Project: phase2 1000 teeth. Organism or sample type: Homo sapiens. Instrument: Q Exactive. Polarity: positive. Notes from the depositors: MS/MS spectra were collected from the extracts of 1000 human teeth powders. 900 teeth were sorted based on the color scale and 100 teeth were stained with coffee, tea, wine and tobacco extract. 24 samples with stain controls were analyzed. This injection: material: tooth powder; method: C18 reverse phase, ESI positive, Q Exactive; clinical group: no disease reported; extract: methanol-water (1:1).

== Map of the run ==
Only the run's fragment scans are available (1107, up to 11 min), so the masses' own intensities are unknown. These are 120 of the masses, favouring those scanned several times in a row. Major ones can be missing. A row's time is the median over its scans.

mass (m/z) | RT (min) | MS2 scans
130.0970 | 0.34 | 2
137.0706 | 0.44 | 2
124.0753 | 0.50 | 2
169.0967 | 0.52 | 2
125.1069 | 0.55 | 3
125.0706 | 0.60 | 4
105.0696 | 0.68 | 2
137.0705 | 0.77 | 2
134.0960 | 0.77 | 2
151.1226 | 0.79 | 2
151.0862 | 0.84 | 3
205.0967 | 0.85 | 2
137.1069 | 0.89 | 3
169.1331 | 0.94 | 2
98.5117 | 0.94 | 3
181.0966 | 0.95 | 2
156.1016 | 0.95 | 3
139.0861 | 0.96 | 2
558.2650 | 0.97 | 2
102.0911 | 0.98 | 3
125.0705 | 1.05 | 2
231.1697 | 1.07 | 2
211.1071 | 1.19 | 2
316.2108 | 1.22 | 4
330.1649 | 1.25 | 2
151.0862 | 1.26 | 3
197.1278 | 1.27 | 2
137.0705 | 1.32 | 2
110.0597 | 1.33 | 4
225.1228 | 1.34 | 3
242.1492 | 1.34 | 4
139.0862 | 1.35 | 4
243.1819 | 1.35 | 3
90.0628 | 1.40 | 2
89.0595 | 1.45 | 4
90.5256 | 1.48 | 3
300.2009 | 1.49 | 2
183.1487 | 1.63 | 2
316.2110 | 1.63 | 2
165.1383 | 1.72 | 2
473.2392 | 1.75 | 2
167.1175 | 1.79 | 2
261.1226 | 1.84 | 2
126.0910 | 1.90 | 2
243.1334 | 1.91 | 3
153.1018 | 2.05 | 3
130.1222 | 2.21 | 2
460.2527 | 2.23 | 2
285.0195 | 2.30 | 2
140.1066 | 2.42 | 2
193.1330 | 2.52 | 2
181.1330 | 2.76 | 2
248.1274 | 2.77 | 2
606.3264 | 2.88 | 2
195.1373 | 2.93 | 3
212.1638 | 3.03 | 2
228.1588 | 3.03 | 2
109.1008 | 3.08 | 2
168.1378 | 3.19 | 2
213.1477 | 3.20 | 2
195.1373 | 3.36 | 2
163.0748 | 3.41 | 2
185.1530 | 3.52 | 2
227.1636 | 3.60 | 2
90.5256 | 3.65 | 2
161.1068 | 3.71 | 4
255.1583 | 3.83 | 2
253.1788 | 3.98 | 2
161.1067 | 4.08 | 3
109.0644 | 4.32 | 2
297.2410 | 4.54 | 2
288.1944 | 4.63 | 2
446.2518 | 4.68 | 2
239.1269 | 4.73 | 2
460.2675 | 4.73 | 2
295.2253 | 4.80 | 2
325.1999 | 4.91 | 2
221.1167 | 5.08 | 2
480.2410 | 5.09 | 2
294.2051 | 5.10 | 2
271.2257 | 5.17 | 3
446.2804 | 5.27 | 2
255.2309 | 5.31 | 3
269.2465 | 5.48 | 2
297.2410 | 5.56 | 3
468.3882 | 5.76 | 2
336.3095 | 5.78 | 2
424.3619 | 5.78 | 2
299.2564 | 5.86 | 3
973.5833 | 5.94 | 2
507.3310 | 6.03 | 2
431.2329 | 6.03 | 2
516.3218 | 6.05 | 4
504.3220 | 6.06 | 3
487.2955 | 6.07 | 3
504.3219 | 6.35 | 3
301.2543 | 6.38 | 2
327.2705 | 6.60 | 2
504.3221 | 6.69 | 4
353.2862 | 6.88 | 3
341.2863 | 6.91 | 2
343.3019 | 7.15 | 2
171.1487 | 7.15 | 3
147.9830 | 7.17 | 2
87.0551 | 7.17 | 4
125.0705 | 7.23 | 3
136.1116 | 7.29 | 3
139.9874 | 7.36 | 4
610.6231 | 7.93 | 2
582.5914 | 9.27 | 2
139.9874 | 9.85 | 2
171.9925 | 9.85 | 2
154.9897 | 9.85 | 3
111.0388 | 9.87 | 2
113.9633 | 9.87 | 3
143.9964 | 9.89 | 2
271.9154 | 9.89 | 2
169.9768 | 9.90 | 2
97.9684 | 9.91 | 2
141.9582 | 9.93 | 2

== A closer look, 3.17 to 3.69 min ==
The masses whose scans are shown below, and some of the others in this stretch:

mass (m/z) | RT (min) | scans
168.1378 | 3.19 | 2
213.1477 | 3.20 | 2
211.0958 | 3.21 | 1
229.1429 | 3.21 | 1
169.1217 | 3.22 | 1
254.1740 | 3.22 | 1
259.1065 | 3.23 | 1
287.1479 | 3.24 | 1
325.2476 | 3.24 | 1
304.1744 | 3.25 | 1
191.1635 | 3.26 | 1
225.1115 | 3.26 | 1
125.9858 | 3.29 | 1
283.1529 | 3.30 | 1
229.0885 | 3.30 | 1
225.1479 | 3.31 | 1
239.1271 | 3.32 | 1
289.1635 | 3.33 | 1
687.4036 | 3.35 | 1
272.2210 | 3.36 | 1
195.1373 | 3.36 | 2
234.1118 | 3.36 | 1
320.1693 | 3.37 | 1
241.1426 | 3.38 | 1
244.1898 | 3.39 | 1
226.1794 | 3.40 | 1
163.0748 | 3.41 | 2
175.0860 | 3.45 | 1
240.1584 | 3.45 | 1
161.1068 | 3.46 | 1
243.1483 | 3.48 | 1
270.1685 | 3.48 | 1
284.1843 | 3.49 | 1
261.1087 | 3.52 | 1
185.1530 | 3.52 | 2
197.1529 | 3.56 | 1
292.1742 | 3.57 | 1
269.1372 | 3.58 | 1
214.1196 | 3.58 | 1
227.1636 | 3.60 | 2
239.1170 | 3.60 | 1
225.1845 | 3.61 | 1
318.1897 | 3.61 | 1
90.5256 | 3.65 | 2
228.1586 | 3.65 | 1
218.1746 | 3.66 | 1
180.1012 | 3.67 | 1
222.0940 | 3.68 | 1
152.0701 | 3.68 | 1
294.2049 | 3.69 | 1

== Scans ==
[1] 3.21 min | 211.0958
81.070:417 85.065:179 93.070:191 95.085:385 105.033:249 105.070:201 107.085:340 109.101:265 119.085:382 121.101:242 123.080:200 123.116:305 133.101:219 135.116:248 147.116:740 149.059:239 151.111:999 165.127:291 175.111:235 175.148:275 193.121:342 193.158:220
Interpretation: By mass alone: 151.111 C10H15O+, 135.116 C10H15+, 133.101 C10H13+, 123.116 C9H15+, 123.080 C8H11O+, 121.101 C9H13+, 119.085 C9H11+, 109.101 C8H13+, 107.085 C8H11+, 105.070 C8H9+, 95.085 C7H11+, 93.070 C7H9+, 85.065 C5H9O+, 81.070 C6H9+. No confident formula. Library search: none.

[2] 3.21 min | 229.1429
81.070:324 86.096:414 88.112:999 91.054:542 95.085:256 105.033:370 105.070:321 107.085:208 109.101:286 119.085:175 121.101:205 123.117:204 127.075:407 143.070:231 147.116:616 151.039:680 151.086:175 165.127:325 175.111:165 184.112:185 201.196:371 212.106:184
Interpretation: Neutral losses: 3 H2O to 175.111, CH2O2 + H2O to 165.127. By mass alone: 165.127 C11H17O+, 143.070 C7H11O3+, 127.075 C7H11O2+, 123.117 C9H15+, 121.101 C9H13+, 109.101 C8H13+, 107.085 C8H11+, 95.085 C7H11+, 88.112 C5H14N+, 86.096 C5H12N+, 81.070 C6H9+. No confident formula. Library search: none.

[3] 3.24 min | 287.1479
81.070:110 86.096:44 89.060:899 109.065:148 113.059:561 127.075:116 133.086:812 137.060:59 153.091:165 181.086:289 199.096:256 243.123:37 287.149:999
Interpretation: Ion formula probably C14H23O6+. This spectrum alone may not be enough to confirm it.
Peaks:
  81.070 C6H9+
  89.060 C4H9O2+
  109.065 C7H9O+
  113.059 C6H9O2+
  127.075 C7H11O2+
  133.086 C6H13O3+
  137.060 C8H9O2+
  153.091 C9H13O2+
  181.086 C10H13O3+
  199.096 C10H15O4+
  287.149 precursor

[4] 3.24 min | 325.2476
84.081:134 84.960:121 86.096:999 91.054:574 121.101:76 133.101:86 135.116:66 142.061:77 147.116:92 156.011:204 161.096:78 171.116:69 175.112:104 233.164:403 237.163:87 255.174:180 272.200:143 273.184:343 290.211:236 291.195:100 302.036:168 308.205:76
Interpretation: Neutral losses: H2O + NH3 to 290.211. By mass alone: 147.116 C11H15+, 135.116 C10H15+, 133.101 C10H13+, 121.101 C9H13+, 91.054 C7H7+, 86.096 C5H12N+, 84.081 C5H10N+. Tentative formulas, best first: C18H33N2O3+ 0.13. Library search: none.

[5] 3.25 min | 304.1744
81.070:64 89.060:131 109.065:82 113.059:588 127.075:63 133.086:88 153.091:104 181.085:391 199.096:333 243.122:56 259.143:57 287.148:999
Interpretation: Ion formula probably C14H26NO6+.
Peaks:
  81.070 C6H9+
  89.060 C4H9O2+
  109.065 C7H9O+
  113.059 C6H9O2+
  127.075 C7H11O2+
  133.086 C6H13O3+
  153.091 C9H13O2+
  199.096 C10H15O4+
  243.122 C12H19O5+
  287.148 C14H23O6+

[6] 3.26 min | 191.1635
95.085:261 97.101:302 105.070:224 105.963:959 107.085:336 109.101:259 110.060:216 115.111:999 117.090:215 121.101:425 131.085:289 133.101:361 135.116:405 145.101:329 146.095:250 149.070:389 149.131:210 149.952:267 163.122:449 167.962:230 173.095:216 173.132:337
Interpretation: Ion formula probably C10H23O3+. This spectrum alone may not be enough to confirm it.

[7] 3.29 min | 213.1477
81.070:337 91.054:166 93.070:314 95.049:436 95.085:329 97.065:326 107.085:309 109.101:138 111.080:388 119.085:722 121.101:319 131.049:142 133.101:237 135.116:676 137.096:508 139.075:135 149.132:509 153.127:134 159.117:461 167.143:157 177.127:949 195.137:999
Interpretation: C12H21O3+; most likely C12H20O3 as [M+H]+. No structure assigned.
Peaks:
  81.070 C6H9+
  91.054 C7H7+
  93.070 C7H9+
  95.049 C6H7O+
  95.085 C7H11+
  97.065 C6H9O+
  107.085 C8H11+
  109.101 C8H13+
  111.080 C7H11O+
  119.085 C9H11+
  121.101 C9H13+
  133.101 C10H13+
  135.116 C10H15+
  137.096 C9H13O+
  139.075 C8H11O2+
  149.132 C11H17+
  153.127 C10H17O+
  159.117 C12H15+
  167.143 C11H19O+
  177.127 C12H17O+
  195.137 C12H19O2+

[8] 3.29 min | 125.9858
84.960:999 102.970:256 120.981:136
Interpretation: Reads as calcium adduct ion (CaC3H4NO2+).

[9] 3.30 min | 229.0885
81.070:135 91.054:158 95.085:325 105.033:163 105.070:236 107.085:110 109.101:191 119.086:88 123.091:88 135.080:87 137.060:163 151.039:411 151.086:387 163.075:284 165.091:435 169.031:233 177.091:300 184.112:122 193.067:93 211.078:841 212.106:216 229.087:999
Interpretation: Ion formula probably C11H17O3S+.
Peaks:
  81.070 C6H9+
  91.054 C7H7+
  95.085 C7H11+
  105.033 C7H5O+
  105.070 C8H9+
  107.085 C8H11+
  109.101 C8H13+
  119.086 C9H11+
  135.080 C9H11O+
  137.060 C8H9O2+
  151.039 C8H7O3+
  163.075 C10H11O2+
  165.091 C10H13O2+
  169.031 C8H9O2S+
  177.091 C11H13O2+
  193.067 C11H13OS+
  211.078 C11H15O2S+
  229.087 precursor

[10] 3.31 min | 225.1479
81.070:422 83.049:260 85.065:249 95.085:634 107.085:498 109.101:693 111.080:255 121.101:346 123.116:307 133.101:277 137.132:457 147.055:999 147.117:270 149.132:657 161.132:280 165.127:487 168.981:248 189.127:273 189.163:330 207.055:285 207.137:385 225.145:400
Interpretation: Composition C13H21O3+; not identified further.
Peaks:
  81.070 C6H9+
  83.049 C5H7O+
  85.065 C5H9O+
  95.085 C7H11+
  107.085 C8H11+
  109.101 C8H13+
  111.080 C7H11O+
  121.101 C9H13+
  123.116 C9H15+
  133.101 C10H13+
  137.132 C10H17+
  147.117 C11H15+
  149.132 C11H17+
  161.132 C12H17+
  165.127 C11H17O+
  189.127 C13H17O+
  207.137 C13H19O2+

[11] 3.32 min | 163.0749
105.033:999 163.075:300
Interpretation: C10H11O2+; most likely C10H10O2 as [M+H]+. No structure assigned.
Peaks:
  105.033 C7H5O+
  163.075 precursor
Structure candidates for C10H10O2 [M+H]+, most likely first:
  0.28 1-(7-methoxycyclohepta-1,3,4,6-tetraen-1-yl)ethanone, COC1=CC=C=CC=C1C(C)=O
  0.17 Allyl benzoate, C=CCOC(=O)c1ccccc1
  0.11 3-methyl-2,4-benzodioxepine, CC1OC=c2ccccc2=CO1
  0.44 none of these

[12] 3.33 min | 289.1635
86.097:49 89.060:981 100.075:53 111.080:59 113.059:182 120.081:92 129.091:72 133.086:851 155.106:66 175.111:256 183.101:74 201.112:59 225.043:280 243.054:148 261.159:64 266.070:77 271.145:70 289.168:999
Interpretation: By mass alone: 155.106 C9H15O2+, 133.086 C6H13O3+, 129.091 C7H13O2+, 120.081 C8H10N+, 113.059 C6H9O2+, 111.080 C7H11O+, 100.075 C5H10NO+, 89.060 C4H9O2+. No confident formula. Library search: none.

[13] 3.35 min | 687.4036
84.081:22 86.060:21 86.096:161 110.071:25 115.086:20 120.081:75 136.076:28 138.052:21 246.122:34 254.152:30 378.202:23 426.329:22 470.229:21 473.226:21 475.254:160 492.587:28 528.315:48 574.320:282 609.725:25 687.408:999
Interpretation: By mass alone: 136.076 C8H10NO+, 120.081 C8H10N+, 115.086 C5H11N2O+, 110.071 C5H8N3+, 86.096 C5H12N+, 86.060 C4H8NO+, 84.081 C5H10N+. No confident formula. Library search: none.

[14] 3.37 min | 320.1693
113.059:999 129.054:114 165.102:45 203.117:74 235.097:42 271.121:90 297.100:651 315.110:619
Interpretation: C14H26NO7+; most likely C14H22O7 as [M+NH4]+. No structure assigned. Much of the strong signal is not assigned to this ion.

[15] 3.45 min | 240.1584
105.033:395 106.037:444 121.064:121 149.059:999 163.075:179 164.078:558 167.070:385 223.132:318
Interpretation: Composition C13H22NO3+; not identified further. A better scan would help confirm this. Much of the strong signal is not assigned to this ion.

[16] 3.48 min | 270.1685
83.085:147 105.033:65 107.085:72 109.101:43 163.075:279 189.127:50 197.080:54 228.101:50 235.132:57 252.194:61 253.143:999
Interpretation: C14H24NO4+; most likely C14H20O4 as [M+NH4]+. No structure assigned.
Peaks:
  83.085 C6H11+
  105.033 C7H5O+
  107.085 C8H11+
  109.101 C8H13+
  189.127 C13H17O+
  197.080 C10H13O4+
  235.132 C14H19O3+
  253.143 C14H21O4+

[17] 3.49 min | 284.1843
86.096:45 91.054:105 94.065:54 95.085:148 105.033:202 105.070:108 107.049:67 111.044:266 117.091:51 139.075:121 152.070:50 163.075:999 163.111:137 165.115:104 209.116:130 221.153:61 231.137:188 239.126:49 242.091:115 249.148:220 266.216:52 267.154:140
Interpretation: Ion formula probably C15H26NO4+.
Peaks:
  86.096 C5H12N+
  91.054 C7H7+
  94.065 C6H8N+
  95.085 C7H11+
  105.033 C7H5O+
  105.070 C8H9+
  107.049 C7H7O+
  111.044 C6H7O2+
  117.091 C6H13O2+
  139.075 C8H11O2+
  152.070 C8H10NO2+
  163.111 C11H15O+
  165.115 C10H15NO+•
  209.116 C12H17O3+
  221.153 C14H21O2+
  231.137 C15H19O2+
  249.148 C15H21O3+

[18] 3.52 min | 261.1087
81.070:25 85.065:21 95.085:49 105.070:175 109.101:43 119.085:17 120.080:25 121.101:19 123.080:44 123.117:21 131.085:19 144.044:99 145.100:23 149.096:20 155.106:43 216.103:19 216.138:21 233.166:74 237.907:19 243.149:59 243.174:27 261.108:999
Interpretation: By mass alone: 155.106 C9H15O2+, 149.096 C10H13O+, 131.085 C10H11+, 123.117 C9H15+, 123.080 C8H11O+, 121.101 C9H13+, 120.080 C8H10N+, 119.085 C9H11+, 109.101 C8H13+, 105.070 C8H9+, 95.085 C7H11+, 85.065 C5H9O+, 81.070 C6H9+. No confident formula. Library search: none.

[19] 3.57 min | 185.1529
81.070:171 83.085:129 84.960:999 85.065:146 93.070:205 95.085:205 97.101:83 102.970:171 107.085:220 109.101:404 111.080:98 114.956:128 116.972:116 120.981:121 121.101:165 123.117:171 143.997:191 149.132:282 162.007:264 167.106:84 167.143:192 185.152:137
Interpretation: C11H21O2+; most likely C11H20O2 as [M+H]+. No structure assigned.
Peaks:
  81.070 C6H9+
  83.085 C6H11+
  85.065 C5H9O+
  93.070 C7H9+
  95.085 C7H11+
  97.101 C7H13+
  107.085 C8H11+
  109.101 C8H13+
  111.080 C7H11O+
  121.101 C9H13+
  123.117 C9H15+
  149.132 C11H17+
  167.143 C11H19O+
  185.152 precursor

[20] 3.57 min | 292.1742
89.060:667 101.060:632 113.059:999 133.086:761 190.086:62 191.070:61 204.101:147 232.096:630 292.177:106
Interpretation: Ion formula probably C13H26NO6+.
Peaks:
  89.060 C4H9O2+
  101.060 C5H9O2+
  113.059 C6H9O2+
  133.086 C6H13O3+
  190.086 C11H12NO2+
  204.101 C12H14NO2+
  292.177 precursor

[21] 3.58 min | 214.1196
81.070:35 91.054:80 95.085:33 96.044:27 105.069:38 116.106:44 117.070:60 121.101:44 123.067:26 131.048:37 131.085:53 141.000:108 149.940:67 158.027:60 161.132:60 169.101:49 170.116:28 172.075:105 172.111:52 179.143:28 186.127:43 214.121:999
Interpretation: Composition C14H16NO+; not identified further.
Peaks:
  81.070 C6H9+
  91.054 C7H7+
  95.085 C7H11+
  96.044 C5H6NO+
  105.069 C8H9+
  117.070 C9H9+
  121.101 C9H13+
  123.067 C7H9NO+•
  131.048 C9H7O+
  131.085 C10H11+
  169.101 C13H13+
  172.075 C11H10NO+
  172.111 C12H14N+
  186.127 C13H16N+
  214.121 precursor

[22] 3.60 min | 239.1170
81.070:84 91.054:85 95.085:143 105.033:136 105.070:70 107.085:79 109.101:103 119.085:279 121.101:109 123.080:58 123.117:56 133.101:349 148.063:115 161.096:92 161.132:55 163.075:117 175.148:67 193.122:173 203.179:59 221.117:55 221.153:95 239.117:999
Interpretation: C15H15N2O+; most likely C15H14N2O as [M+H]+. No structure assigned.

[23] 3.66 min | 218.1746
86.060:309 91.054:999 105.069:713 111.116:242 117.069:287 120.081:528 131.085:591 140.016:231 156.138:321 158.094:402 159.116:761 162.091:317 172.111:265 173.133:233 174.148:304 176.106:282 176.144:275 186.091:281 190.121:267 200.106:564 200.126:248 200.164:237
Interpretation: Ion formula probably C11H24NO3+.

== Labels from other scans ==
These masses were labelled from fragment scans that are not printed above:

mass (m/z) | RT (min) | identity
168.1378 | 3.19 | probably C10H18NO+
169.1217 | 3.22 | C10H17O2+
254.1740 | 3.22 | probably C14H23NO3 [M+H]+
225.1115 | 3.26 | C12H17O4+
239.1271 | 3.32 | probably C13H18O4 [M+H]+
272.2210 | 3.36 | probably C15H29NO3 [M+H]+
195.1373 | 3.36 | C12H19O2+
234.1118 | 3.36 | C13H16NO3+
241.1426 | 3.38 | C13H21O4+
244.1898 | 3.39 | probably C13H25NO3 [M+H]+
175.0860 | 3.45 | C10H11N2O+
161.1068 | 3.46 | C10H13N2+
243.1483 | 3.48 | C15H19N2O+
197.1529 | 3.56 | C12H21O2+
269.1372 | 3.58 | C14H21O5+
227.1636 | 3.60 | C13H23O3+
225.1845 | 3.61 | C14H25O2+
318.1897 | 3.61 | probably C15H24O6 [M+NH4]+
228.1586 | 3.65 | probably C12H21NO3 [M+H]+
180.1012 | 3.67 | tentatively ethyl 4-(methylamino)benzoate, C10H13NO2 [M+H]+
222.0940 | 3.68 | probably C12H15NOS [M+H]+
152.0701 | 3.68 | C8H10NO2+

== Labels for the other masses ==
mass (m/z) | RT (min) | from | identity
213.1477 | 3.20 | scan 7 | probably C12H20O3 [M+H]+
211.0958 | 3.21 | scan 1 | not assigned
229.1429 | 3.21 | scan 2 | not assigned
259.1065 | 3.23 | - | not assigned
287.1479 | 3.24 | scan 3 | tentatively C14H23O6+
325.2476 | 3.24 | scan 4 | not assigned
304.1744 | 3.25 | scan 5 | tentatively C14H26NO6+
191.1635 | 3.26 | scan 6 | tentatively C10H23O3+
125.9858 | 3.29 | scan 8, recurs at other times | probably a calcium adduct ion (perhaps background, or a peak's tail)
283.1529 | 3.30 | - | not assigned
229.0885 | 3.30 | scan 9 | tentatively C11H17O3S+
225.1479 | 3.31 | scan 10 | C13H21O3+
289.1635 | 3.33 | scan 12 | not assigned
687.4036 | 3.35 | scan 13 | not assigned
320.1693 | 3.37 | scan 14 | probably C14H22O7 [M+NH4]+ (the spectrum may be mixed)
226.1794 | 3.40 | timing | probably [M+H-H2O]+ of the molecule that gives 244.1898 (C13H25NO3)
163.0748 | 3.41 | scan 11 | probably C10H10O2 [M+H]+
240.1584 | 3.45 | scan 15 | probably C13H22NO3+ (the spectrum may be mixed)
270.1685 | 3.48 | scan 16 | probably C14H20O4 [M+NH4]+
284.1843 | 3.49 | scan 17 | tentatively C15H26NO4+
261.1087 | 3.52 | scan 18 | not assigned
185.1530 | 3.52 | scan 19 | probably C11H20O2 [M+H]+
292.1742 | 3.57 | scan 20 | tentatively C13H26NO6+
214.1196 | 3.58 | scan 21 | C14H16NO+
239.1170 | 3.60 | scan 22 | probably C15H14N2O [M+H]+
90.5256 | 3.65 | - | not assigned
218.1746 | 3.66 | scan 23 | tentatively C11H24NO3+
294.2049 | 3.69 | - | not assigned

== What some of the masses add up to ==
- At 3.39 min, 2 masses probably come from one molecule, C13H25NO3: 244.1898 [M+H]+ and 226.1794 [M+H-H2O]+.